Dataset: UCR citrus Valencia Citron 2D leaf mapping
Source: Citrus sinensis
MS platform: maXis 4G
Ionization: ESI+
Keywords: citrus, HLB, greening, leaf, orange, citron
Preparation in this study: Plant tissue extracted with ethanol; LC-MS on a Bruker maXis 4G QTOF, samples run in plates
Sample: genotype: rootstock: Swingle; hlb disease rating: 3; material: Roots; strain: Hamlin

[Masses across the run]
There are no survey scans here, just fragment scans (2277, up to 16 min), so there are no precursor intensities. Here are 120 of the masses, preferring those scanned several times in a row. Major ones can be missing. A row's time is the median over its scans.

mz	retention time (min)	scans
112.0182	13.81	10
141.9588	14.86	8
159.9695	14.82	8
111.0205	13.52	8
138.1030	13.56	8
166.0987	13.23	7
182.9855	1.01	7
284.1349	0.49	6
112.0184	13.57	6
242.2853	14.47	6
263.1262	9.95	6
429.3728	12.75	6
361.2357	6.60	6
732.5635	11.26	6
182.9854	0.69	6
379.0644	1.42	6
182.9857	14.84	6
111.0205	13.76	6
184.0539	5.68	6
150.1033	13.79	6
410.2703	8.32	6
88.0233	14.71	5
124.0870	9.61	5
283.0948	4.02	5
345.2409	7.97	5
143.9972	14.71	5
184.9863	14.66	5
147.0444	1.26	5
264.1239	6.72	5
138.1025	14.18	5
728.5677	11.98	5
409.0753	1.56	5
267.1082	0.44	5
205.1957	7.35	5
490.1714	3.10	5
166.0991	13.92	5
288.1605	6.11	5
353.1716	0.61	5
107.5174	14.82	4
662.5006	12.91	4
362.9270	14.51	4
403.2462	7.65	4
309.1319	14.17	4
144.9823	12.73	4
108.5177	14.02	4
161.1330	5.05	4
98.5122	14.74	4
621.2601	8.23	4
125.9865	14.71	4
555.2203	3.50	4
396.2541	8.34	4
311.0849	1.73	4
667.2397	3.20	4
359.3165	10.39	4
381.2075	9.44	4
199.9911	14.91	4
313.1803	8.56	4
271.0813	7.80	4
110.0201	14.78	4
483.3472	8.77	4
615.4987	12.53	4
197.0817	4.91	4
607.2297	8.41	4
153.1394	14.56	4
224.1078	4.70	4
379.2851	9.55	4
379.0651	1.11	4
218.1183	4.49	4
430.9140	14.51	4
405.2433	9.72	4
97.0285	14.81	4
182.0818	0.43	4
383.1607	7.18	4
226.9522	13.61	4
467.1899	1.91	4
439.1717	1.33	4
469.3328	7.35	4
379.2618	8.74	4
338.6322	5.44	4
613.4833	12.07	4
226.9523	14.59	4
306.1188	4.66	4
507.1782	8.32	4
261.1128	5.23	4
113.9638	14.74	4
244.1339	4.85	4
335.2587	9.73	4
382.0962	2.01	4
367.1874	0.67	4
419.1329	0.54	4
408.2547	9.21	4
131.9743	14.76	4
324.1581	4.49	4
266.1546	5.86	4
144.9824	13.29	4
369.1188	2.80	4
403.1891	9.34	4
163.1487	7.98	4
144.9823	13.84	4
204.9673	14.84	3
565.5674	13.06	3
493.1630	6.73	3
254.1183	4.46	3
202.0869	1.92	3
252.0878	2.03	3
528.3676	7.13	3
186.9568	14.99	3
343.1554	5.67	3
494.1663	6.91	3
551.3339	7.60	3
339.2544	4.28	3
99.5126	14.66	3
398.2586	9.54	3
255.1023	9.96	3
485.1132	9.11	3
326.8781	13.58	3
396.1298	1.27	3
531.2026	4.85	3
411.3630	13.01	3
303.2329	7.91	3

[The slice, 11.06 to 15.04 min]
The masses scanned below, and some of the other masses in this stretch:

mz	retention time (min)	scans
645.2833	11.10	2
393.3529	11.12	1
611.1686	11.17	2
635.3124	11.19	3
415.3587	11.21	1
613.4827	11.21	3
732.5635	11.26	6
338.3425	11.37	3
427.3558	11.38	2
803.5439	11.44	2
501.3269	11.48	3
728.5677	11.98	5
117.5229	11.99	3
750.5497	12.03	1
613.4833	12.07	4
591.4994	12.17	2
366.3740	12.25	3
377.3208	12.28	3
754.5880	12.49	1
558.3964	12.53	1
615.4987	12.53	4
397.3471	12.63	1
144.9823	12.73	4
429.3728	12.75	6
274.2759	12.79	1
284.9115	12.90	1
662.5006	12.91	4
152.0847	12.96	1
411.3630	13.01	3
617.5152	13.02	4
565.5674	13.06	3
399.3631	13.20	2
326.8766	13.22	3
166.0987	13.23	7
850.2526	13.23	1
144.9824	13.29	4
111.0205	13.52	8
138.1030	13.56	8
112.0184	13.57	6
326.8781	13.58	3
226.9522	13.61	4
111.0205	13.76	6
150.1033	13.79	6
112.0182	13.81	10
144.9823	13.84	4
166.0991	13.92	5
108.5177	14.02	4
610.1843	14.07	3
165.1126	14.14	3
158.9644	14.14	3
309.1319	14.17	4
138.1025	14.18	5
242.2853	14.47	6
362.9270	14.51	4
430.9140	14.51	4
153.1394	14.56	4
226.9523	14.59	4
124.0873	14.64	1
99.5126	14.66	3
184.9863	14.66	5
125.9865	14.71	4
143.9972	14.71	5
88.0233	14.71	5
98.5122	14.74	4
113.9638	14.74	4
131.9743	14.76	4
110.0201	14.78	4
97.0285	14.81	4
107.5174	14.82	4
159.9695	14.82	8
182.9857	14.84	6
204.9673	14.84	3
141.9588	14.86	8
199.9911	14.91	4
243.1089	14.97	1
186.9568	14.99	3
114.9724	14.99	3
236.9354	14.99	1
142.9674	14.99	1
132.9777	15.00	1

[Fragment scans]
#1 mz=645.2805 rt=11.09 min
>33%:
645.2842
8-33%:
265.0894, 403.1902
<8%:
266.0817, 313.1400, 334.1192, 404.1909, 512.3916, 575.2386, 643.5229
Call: Candidate ion formulas, none certain: C34H42N2NaO9+, score 0.17.

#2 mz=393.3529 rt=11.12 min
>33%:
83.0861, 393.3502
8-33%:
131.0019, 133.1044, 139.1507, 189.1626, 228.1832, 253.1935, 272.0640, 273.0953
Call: By mass alone: 83.0861 C6H11+.

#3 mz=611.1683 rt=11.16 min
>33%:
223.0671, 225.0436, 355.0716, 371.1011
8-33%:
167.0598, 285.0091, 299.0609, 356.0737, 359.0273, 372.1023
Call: Likely siloxane background ion.

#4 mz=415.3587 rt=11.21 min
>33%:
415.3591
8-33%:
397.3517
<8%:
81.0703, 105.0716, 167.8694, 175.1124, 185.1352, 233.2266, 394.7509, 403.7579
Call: Peaks explained: 233.2266 C17H29+, 175.1124 C12H15O+, 81.0703 C6H9+. Ion formula probably C28H47O2+.

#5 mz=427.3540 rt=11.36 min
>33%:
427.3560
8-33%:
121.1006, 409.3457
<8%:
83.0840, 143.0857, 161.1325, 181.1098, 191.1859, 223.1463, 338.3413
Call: By mass alone: 161.1325 C12H17+, 143.0857 C11H11+.

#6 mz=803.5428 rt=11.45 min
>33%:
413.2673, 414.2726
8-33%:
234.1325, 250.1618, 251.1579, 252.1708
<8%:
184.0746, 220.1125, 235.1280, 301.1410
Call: Ion formula probably C48H76NaO8+. A better scan would help confirm this.

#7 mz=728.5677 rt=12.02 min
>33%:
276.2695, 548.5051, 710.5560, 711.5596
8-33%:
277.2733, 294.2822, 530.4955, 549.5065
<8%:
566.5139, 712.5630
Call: Assigned product ions: 710.5560 C41H76NO8+, 548.5051 C35H66NO3+, 530.4955 C35H64NO2+, 276.2695 C19H34N+. [M+H]+ of HexCer 35:2;O3, C41H77NO9.

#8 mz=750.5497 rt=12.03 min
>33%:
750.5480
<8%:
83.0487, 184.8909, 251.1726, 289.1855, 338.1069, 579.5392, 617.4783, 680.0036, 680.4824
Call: Elutes with scan 7, and together they fit one molecule, C41H77NO9, as [M+H]+ there and [M+Na]+ here. So this ion is probably C41H77NNaO9+.

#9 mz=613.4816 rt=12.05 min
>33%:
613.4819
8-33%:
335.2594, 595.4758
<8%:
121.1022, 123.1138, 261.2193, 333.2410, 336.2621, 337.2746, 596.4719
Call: Peaks explained: 337.2746 C21H37O3+, 335.2594 C21H35O3+, 121.1022 C9H13+. Ion formula probably C39H65O5+.

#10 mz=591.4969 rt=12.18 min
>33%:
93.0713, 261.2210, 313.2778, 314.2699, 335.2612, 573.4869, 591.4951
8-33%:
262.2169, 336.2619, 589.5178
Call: Neutral losses: H2O to 573.4869.

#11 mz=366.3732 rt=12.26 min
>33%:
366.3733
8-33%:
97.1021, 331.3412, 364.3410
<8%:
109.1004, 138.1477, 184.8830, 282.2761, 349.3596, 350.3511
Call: Ion formula C24H48NO+; adduct and structure open. A better scan would help confirm this.

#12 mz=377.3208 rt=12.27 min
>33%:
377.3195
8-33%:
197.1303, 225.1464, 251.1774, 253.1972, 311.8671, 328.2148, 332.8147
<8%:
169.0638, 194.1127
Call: Ion formula probably C28H41+. A better scan would help confirm this.

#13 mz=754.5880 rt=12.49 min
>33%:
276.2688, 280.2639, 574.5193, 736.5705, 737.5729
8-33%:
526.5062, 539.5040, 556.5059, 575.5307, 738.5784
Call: Assigned ions: 574.5193 C37H68NO3+, 276.2688 C19H34N+. Ion formula C43H80NO9+; adduct and structure open.

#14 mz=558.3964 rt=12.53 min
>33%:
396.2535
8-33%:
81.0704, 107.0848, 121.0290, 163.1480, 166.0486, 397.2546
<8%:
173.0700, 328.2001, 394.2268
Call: By mass alone: 163.1480 C12H19+, 81.0704 C6H9+.

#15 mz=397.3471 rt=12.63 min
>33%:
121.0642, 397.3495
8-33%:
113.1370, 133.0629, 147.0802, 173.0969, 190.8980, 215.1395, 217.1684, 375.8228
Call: By mass alone: 147.0802 C10H11O+.

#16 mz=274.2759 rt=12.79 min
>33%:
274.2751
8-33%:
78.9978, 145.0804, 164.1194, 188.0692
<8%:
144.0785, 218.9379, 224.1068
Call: Ion formula probably C16H36NO2+. A better scan would help confirm this.

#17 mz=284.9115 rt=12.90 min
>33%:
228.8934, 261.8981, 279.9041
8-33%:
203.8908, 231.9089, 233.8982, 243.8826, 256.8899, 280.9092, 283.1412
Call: Likely inorganic or metal-containing ion.

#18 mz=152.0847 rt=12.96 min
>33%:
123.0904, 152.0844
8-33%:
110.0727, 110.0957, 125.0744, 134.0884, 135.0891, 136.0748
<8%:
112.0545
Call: Neutral losses: HCN to 125.0744, C2H2O to 110.0727.

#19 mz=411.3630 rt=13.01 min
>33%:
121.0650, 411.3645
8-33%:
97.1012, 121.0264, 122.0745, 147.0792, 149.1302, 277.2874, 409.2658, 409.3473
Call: Fragment formulas: 121.0650 C8H9O+, 97.1012 C7H13+. Ion formula probably C29H47O+.
Candidates for C29H46O [M+H]+, with the chance of each:
  0.18 stigmast-1,4-dien-3-one, CCC(CCC(C)C1CCC2C3CCC4=CC(=O)C=CC4(C)C3CCC12C)C(C)C
  0.03 5DFB5B8A-B23B-476A-A16D-E3081D5A7195, CCC(CCC(C)C1CCC2C3CCC4=CC=CC(=O)C4(C)C3CCC12C)C(C)C
  0.79 not listed

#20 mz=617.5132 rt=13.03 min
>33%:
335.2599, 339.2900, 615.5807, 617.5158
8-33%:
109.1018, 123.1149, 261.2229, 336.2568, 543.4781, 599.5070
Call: Peaks explained: 543.4781 C36H63O3+, 339.2900 C21H39O3+, 109.1018 C8H13+. Likely formula C37H70O5 ([M+Na]+, ion C37H70NaO5+).

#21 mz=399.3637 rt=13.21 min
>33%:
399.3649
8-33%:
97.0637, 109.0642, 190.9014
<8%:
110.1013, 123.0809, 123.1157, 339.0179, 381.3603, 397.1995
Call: Fragment formulas: 123.0809 C8H11O+, 109.0642 C7H9O+. Ion formula probably C28H47O+.

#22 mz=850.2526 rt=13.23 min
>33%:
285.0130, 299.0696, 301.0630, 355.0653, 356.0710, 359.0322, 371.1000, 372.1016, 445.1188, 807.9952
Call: Likely siloxane background ion. A better scan would help confirm this.

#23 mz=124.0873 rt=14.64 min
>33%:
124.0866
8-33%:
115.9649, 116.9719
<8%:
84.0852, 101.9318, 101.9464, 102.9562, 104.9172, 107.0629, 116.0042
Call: Ion formula probably C6H10N3+.

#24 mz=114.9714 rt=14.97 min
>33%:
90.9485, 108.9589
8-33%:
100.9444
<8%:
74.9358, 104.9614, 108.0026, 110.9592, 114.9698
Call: Likely inorganic or metal-containing ion.

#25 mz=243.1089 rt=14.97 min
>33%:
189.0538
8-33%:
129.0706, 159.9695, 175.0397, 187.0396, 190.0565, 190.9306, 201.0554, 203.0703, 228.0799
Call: No annotation.

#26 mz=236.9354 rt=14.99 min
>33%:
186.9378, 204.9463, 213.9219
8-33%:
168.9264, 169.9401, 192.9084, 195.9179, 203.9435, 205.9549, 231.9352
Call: Likely inorganic or metal-containing ion.

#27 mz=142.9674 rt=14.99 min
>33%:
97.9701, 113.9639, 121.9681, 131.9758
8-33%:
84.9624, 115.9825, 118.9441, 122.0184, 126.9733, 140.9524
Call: Likely inorganic or metal-containing ion.

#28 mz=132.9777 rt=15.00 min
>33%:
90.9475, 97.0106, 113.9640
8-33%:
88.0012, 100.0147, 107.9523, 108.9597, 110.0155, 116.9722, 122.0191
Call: Likely inorganic or metal-containing ion.

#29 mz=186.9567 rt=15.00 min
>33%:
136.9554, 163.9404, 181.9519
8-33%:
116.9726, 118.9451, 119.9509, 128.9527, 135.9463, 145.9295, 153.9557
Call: Likely inorganic or metal-containing ion.

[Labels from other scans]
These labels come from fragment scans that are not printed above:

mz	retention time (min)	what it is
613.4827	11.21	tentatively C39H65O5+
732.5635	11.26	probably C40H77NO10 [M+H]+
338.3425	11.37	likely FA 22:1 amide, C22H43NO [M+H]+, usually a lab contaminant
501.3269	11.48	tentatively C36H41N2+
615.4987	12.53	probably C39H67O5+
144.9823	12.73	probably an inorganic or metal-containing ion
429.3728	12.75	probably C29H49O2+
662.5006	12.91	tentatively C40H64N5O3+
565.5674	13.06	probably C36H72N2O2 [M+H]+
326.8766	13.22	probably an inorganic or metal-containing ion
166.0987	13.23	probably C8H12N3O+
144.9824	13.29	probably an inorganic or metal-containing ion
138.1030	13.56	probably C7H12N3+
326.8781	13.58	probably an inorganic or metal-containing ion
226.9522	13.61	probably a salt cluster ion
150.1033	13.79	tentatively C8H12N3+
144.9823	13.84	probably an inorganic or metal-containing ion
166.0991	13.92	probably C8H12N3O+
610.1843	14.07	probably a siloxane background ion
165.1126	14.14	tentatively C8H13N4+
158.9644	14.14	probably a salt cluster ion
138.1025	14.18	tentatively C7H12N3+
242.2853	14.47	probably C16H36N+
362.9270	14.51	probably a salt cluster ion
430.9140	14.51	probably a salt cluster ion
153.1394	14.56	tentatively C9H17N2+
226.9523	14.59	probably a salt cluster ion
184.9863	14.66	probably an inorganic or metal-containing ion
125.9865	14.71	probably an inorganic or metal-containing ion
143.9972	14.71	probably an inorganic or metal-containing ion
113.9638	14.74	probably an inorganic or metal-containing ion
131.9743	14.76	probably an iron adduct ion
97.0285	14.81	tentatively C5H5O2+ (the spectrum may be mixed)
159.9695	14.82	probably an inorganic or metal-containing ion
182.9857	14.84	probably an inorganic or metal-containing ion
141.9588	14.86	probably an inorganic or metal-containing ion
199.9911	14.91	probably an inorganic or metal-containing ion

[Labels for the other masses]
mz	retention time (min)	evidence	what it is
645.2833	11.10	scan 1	not assigned
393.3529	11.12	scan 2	not assigned
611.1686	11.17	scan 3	probably a siloxane background ion
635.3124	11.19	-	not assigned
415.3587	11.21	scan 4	tentatively C28H47O2+
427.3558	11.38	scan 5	not assigned
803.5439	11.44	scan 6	tentatively C48H76NaO8+
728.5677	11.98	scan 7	HexCer 35:2;O3, C41H77NO9 [M+H]+
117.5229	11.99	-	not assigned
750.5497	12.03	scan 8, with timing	probably [M+Na]+ of the molecule that gives 728.5677 (HexCer 35:2;O3)
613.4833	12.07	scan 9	tentatively C39H65O5+
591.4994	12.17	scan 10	not assigned
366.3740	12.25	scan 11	probably C24H48NO+
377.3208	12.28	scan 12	tentatively C28H41+
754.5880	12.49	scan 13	C43H80NO9+
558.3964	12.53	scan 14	not assigned
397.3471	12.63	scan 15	not assigned
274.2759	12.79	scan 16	tentatively C16H36NO2+
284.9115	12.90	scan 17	probably an inorganic or metal-containing ion
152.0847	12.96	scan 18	not assigned
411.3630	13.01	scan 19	tentatively C29H47O+
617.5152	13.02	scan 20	probably C37H70O5 [M+Na]+
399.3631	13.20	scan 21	tentatively C28H47O+
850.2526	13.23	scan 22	probably a siloxane background ion
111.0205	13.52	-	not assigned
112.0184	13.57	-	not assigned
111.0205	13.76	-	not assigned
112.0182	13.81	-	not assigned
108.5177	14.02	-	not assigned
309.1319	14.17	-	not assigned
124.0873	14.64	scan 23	tentatively C6H10N3+
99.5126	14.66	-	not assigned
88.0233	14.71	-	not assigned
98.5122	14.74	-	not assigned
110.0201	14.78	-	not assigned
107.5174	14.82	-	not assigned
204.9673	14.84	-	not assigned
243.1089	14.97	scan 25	not assigned
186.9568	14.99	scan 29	probably an inorganic or metal-containing ion
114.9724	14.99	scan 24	probably an inorganic or metal-containing ion
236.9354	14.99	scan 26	probably an inorganic or metal-containing ion
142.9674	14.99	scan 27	probably an inorganic or metal-containing ion
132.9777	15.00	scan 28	probably an inorganic or metal-containing ion

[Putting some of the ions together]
- At 11.98 min, 2 masses probably come from one molecule, HexCer 35:2;O3 (C41H77NO9): 728.5677 [M+H]+ and 750.5497 [M+Na]+.